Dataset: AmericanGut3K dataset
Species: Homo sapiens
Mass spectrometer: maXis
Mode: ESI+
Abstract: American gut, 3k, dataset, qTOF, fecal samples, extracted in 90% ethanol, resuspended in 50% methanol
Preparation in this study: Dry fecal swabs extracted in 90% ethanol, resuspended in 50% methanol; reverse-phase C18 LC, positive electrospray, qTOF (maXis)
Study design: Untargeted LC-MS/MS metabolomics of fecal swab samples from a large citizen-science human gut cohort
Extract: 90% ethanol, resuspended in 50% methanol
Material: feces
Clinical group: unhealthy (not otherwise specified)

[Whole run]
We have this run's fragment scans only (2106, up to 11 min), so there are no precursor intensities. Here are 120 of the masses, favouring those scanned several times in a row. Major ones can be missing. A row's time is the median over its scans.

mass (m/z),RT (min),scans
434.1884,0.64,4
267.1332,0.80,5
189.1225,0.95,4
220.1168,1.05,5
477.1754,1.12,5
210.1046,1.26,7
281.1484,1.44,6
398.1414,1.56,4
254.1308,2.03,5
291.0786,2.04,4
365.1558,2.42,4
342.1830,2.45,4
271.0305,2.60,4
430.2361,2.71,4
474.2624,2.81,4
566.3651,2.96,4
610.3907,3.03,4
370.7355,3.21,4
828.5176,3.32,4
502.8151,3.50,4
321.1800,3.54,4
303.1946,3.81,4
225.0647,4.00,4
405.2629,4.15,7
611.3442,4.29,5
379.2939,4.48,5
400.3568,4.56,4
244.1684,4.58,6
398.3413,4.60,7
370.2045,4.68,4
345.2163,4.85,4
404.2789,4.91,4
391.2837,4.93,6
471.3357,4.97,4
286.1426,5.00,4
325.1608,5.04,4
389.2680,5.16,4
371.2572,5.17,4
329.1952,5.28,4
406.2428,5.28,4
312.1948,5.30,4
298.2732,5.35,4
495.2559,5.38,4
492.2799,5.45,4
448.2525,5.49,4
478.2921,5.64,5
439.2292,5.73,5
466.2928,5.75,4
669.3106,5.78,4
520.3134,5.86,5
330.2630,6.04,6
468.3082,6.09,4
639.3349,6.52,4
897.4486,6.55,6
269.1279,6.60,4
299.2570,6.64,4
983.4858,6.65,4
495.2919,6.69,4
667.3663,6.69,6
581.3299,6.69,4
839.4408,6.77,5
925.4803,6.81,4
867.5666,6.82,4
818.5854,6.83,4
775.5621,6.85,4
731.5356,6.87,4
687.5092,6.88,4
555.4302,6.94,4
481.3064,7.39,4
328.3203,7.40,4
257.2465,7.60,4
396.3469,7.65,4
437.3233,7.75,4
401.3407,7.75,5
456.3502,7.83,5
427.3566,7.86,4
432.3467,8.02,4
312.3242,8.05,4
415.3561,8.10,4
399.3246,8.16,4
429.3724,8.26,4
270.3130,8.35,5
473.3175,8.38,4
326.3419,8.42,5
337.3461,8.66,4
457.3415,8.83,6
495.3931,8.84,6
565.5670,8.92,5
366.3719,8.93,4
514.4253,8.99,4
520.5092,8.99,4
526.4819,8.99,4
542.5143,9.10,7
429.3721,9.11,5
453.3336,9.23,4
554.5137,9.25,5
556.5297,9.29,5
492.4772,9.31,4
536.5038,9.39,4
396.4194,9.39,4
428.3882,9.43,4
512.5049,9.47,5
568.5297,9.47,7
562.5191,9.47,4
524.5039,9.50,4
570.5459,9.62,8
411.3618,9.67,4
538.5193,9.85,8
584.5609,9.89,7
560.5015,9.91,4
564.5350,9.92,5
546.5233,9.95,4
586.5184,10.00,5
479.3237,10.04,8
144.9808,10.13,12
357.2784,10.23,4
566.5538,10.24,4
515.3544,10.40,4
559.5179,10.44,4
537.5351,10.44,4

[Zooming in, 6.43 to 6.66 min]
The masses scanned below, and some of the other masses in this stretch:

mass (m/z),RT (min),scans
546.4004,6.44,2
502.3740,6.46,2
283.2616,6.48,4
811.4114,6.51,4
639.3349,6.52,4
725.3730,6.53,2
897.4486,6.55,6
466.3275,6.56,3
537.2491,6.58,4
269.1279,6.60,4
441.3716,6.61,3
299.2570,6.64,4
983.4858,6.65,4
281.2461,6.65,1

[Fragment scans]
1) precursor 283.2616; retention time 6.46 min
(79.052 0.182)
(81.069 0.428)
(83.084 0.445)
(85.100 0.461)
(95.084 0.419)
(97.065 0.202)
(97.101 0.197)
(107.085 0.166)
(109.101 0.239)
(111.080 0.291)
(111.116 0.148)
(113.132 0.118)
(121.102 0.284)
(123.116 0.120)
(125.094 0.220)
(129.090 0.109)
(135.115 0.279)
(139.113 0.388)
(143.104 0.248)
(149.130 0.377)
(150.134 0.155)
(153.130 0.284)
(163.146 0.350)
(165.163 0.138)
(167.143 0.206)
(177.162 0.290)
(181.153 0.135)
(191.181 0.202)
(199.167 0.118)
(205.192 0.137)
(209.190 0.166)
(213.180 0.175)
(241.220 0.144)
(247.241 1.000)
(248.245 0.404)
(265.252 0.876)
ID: Ion formula C18H35O2+; adduct and structure open. Confidence 1.00. Likely class: Fatty Acyls.
Assigned peaks:
- m/z 79.052 C6H7+
- m/z 81.069 C6H9+
- m/z 83.084 C6H11+
- m/z 85.100 C6H13+
- m/z 95.084 C7H11+
- m/z 97.065 C6H9O+
- m/z 97.101 C7H13+
- m/z 107.085 C8H11+
- m/z 109.101 C8H13+
- m/z 111.080 C7H11O+
- m/z 111.116 C8H15+
- m/z 113.132 C8H17+
- m/z 121.102 C9H13+
- m/z 123.116 C9H15+
- m/z 125.094 C8H13O+
- m/z 129.090 C7H13O2+
- m/z 135.115 C10H15+
- m/z 165.163 C12H21+
- m/z 167.143 C11H19O+
- m/z 199.167 C12H23O2+ (C6H12 lost)
- m/z 205.192 C15H25+
- m/z 209.190 C14H25O+ (C4H10O lost)
- m/z 247.241 C18H31+ (2 H2O lost)
- m/z 265.252 C18H33O+ (H2O lost)

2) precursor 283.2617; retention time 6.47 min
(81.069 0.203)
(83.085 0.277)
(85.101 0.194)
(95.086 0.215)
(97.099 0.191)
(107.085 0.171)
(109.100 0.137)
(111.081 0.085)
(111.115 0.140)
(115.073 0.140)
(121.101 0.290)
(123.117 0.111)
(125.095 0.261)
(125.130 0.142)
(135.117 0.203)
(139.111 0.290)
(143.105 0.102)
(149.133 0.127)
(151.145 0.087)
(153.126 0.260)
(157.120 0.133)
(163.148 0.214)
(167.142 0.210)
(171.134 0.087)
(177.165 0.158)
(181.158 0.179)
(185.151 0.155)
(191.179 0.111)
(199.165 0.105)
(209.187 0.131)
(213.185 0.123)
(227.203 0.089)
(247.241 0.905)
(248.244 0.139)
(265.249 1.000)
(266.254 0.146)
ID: Ion formula C18H35O2+; adduct and structure open. Confidence 1.00.
Assigned peaks:
- m/z 81.069 C6H9+
- m/z 83.085 C6H11+
- m/z 85.101 C6H13+
- m/z 95.086 C7H11+
- m/z 107.085 C8H11+
- m/z 109.100 C8H13+
- m/z 111.081 C7H11O+
- m/z 111.115 C8H15+
- m/z 121.101 C9H13+
- m/z 123.117 C9H15+
- m/z 125.095 C8H13O+
- m/z 135.117 C10H15+
- m/z 139.111 C9H15O+
- m/z 143.105 C8H15O2+
- m/z 153.126 C10H17O+
- m/z 167.142 C11H19O+
- m/z 181.158 C12H21O+
- m/z 185.151 C11H21O2+ (C7H14 lost)
- m/z 209.187 C14H25O+ (C4H10O lost)
- m/z 213.185 C13H25O2+ (C5H10 lost)
- m/z 247.241 C18H31+ (2 H2O lost)
- m/z 265.249 C18H33O+ (H2O lost)

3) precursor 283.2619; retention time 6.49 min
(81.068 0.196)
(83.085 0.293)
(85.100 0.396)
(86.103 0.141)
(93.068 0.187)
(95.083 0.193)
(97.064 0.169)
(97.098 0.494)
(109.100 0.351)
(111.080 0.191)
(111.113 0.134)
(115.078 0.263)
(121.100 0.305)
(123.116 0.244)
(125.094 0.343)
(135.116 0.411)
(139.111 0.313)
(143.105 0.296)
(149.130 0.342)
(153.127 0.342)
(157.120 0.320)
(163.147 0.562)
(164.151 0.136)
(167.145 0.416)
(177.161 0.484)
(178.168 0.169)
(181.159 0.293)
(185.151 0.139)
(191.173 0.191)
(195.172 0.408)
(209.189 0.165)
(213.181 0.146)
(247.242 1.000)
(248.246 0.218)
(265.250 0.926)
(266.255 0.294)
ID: Ion formula C18H35O2+; adduct and structure open. Confidence 1.00.
Assigned peaks:
- m/z 81.068 C6H9+
- m/z 83.085 C6H11+
- m/z 85.100 C6H13+
- m/z 93.068 C7H9+
- m/z 97.064 C6H9O+
- m/z 109.100 C8H13+
- m/z 111.080 C7H11O+
- m/z 121.100 C9H13+
- m/z 123.116 C9H15+
- m/z 125.094 C8H13O+
- m/z 135.116 C10H15+
- m/z 139.111 C9H15O+
- m/z 143.105 C8H15O2+
- m/z 149.130 C11H17+
- m/z 153.127 C10H17O+
- m/z 157.120 C9H17O2+
- m/z 185.151 C11H21O2+ (C7H14 lost)
- m/z 195.172 C13H23O+ (C5H12O lost)
- m/z 209.189 C14H25O+ (C4H10O lost)
- m/z 247.242 C18H31+ (2 H2O lost)
- m/z 265.250 C18H33O+ (H2O lost)

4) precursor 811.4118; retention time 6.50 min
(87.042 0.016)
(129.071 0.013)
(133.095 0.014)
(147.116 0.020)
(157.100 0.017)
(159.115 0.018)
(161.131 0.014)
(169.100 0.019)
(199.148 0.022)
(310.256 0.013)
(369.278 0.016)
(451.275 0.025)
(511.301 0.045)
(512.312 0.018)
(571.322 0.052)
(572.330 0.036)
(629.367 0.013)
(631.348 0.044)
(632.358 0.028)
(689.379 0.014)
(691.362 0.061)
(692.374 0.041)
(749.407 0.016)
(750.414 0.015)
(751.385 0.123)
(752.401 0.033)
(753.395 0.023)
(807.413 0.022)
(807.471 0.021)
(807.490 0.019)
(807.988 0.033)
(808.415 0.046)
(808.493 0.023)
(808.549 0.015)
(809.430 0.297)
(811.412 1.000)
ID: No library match. Formula: undetermined. Neutral losses: C2H4O2 to 751.385, C6H12O6 to 631.348. Low-mass fragments fit 147.116 C11H15+, 87.042 C4H7O2+.

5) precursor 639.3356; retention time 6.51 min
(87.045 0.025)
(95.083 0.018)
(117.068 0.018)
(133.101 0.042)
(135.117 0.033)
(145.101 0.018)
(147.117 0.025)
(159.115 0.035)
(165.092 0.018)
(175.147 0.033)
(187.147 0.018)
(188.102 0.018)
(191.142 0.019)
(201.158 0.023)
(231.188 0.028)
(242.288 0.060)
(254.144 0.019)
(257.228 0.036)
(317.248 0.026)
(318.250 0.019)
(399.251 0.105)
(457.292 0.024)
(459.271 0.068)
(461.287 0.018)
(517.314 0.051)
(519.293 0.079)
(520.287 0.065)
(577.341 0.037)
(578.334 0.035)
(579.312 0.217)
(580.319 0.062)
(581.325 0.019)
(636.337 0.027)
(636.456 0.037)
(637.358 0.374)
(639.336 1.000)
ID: Tentative composition C31H52NaO12+. A better scan would help confirm this. Confidence 0.77.
Assigned peaks:
- m/z 87.045 C4H7O2+
- m/z 133.101 C10H13+
- m/z 135.117 C10H15+
- m/z 145.101 C11H13+
- m/z 147.117 C11H15+
- m/z 159.115 C12H15+
- m/z 175.147 C13H19+
- m/z 187.147 C14H19+
- m/z 191.142 C13H19O+
- m/z 399.251 C23H36NaO4+
- m/z 459.271 C25H40NaO6+
- m/z 639.336 C31H52NaO12+ precursor

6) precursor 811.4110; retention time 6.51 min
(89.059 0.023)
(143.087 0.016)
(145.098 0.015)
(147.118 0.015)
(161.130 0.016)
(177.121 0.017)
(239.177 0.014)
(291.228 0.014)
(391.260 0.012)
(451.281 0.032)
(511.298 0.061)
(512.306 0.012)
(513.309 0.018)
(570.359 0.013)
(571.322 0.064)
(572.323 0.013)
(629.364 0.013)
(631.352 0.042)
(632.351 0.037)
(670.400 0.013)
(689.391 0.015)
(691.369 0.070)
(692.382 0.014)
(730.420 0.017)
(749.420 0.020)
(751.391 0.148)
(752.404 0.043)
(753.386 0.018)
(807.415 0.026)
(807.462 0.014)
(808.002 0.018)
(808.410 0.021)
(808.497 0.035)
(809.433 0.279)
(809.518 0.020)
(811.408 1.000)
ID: Tentative composition C39H64NaO16+. A better scan would help confirm this.

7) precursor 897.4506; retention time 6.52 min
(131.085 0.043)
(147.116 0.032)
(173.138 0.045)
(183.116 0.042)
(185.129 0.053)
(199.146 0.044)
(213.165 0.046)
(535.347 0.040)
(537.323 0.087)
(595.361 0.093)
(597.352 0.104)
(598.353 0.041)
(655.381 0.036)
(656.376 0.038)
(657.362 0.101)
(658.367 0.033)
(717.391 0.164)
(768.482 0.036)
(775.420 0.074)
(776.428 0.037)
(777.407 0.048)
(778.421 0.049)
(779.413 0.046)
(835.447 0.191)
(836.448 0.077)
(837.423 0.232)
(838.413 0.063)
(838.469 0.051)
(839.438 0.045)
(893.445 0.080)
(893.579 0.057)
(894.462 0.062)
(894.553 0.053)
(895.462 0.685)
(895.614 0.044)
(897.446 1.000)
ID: Tentative composition C43H70NaO18+. A better scan would help confirm this.

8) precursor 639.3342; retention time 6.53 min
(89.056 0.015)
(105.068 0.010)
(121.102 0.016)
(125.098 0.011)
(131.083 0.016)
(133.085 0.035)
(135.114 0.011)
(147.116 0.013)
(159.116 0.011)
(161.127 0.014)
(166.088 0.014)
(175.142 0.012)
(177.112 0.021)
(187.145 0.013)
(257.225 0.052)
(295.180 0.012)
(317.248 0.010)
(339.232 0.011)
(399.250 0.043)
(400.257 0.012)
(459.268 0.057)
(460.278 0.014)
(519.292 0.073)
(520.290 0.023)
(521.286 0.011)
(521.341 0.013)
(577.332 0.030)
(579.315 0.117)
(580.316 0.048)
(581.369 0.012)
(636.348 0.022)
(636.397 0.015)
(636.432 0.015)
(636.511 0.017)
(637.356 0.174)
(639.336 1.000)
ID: Tentative composition C31H52NaO12+. A better scan would help confirm this. Confidence 0.79.
Assigned peaks:
- m/z 133.085 C6H13O3+
- m/z 147.116 C11H15+
- m/z 159.116 C12H15+
- m/z 177.112 C8H17O4+
- m/z 257.225 C19H29+
- m/z 339.232 C23H31O2+
- m/z 399.250 C23H36NaO4+
- m/z 459.268 C25H40NaO6+
- m/z 577.332 C30H50NaO9+ (CH2O3 lost)
- m/z 579.315 C31H47O10+
- m/z 639.336 C31H52NaO12+ precursor

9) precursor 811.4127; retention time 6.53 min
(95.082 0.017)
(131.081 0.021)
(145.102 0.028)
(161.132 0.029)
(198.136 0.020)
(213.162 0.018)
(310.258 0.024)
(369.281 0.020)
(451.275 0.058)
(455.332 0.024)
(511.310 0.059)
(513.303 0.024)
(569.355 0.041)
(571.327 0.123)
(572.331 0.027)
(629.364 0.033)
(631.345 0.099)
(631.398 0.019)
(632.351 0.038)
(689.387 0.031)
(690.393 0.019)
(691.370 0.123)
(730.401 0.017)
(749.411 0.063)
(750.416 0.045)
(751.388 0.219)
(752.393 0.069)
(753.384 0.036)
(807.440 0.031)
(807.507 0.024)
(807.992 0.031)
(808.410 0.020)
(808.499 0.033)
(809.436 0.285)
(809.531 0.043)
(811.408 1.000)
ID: Tentative composition C39H64NaO16+. A better scan would help confirm this. Confidence 0.66.
Assigned peaks:
- m/z 161.132 C12H17+
- m/z 213.162 C16H21+
- m/z 451.275 C27H40NaO4+
- m/z 511.310 C24H47O11+
- m/z 571.327 C26H51O13+
- m/z 631.345 C33H52NaO10+
- m/z 811.408 C39H64NaO16+ precursor

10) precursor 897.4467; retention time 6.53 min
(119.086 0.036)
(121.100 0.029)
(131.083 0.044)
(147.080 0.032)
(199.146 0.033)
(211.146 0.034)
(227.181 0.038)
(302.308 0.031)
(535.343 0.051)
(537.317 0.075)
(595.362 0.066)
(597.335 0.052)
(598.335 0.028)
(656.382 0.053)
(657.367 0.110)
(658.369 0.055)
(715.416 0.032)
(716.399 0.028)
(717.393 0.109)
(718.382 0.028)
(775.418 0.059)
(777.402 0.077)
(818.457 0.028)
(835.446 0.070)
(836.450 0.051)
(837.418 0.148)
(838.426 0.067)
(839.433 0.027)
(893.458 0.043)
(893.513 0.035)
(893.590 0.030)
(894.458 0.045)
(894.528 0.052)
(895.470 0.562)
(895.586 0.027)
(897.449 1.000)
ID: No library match. Formula: undetermined. Neutral losses: C2H4O2 to 837.418. Low-mass fragments fit 119.086 C9H11+.

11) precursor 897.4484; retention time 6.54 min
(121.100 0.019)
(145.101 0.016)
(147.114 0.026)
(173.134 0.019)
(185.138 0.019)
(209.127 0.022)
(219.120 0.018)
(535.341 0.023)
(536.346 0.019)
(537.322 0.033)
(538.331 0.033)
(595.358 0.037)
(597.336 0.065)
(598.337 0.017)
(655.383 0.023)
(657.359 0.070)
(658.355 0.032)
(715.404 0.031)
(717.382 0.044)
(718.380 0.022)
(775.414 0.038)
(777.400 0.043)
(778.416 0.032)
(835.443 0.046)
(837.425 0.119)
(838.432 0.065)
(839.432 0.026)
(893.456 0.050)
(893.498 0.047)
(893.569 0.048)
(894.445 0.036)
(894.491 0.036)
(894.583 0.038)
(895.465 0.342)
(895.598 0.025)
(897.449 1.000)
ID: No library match. Formula: undetermined. Neutral losses: C2H4O2 to 837.425, C6H12O6 to 717.382.

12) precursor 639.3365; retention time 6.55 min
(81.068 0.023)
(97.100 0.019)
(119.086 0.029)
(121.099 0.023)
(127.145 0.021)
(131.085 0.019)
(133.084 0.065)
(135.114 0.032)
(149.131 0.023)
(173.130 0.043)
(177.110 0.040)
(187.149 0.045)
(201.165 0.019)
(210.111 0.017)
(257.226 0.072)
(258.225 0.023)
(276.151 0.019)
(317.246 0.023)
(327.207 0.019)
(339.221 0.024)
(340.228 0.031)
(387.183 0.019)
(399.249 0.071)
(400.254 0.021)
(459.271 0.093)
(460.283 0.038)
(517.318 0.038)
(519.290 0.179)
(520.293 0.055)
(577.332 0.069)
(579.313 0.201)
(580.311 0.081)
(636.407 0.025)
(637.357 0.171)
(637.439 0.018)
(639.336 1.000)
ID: Tentative composition C31H52NaO12+. A better scan would help confirm this. Confidence 0.75.
Assigned peaks:
- m/z 97.100 C7H13+
- m/z 119.086 C9H11+
- m/z 131.085 C10H11+
- m/z 133.084 C6H13O3+
- m/z 149.131 C11H17+
- m/z 177.110 C8H17O4+
- m/z 257.226 C19H29+
- m/z 317.246 C21H33O2+
- m/z 387.183 C15H31O11+
- m/z 399.249 C23H36NaO4+
- m/z 459.271 C25H40NaO6+
- m/z 517.318 C23H49O12+
- m/z 577.332 C30H50NaO9+ (CH2O3 lost)
- m/z 639.336 C31H52NaO12+ precursor

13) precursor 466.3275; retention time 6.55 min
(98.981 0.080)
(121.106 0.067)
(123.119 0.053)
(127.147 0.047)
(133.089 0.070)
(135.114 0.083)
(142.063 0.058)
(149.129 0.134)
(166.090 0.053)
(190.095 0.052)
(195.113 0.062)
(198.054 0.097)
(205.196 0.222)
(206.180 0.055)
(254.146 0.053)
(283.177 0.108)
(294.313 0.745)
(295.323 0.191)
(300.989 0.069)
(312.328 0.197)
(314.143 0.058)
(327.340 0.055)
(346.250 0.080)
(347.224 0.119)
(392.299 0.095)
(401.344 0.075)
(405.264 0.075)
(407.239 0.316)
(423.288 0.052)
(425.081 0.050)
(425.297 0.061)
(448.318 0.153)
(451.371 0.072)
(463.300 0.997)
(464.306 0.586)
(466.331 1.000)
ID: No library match. Candidate ion formulas, none certain: C25H44N3O5+ 0.27. Neutral losses: H2O to 448.318.

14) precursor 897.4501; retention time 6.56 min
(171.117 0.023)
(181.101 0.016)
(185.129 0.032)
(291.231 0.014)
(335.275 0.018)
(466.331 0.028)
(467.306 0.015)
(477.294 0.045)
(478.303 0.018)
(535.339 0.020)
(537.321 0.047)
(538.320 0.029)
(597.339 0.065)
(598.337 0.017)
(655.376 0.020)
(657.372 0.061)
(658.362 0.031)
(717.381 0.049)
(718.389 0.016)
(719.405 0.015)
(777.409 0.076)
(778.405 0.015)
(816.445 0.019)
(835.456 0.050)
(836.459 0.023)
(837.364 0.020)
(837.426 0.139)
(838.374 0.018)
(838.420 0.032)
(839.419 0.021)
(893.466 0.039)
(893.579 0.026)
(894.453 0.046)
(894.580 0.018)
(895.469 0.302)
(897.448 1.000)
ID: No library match. Formula: undetermined. Neutral losses: C2H4O2 to 837.426, C6H12O6 to 717.381.

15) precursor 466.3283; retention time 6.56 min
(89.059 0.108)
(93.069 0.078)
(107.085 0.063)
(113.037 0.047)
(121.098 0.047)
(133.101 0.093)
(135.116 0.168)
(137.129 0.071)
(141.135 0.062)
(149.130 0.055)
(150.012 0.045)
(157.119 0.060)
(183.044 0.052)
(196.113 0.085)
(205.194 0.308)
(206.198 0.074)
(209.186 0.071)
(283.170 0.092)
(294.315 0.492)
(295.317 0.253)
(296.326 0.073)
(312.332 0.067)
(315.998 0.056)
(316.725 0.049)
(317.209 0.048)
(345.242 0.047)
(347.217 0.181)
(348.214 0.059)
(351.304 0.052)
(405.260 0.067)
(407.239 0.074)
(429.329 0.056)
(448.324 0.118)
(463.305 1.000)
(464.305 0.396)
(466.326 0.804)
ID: Tentative composition C23H49NO6P+.

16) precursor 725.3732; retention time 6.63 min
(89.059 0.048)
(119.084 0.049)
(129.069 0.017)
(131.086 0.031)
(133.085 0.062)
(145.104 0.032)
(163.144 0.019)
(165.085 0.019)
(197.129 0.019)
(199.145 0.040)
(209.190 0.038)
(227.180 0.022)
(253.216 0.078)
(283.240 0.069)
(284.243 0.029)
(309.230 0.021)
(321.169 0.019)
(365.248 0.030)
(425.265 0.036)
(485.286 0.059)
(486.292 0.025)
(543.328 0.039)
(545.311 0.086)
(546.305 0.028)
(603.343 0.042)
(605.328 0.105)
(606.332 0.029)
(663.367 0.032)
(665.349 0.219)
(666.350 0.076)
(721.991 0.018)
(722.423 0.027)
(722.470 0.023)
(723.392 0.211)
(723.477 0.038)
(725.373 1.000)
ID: Tentative composition C35H58NaO14+. A better scan would help confirm this. Confidence 0.74.
Assigned peaks:
- m/z 89.059 C4H9O2+
- m/z 119.084 C9H11+
- m/z 129.069 C10H9+
- m/z 131.086 C10H11+
- m/z 133.085 C6H13O3+
- m/z 253.216 C16H29O2+
- m/z 321.169 C18H25O5+
- m/z 365.248 C18H37O7+
- m/z 425.265 C25H38NaO4+
- m/z 485.286 C27H42NaO6+
- m/z 545.311 C24H49O13+
- m/z 663.367 C34H56NaO11+ (CH2O3 lost)
- m/z 725.373 C35H58NaO14+ precursor

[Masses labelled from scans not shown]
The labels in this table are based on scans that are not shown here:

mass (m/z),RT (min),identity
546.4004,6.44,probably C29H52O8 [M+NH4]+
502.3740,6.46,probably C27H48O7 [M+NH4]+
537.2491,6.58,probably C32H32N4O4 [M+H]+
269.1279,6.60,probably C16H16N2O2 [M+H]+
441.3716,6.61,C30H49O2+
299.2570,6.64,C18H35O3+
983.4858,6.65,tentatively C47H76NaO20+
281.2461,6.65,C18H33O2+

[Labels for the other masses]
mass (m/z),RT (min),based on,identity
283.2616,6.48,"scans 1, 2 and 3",C18H35O2+
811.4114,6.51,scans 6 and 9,tentatively C39H64NaO16+
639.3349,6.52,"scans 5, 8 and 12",tentatively C31H52NaO12+
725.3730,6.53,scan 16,tentatively C35H58NaO14+
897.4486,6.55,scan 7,tentatively C43H70NaO18+
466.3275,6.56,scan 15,tentatively C23H49NO6P+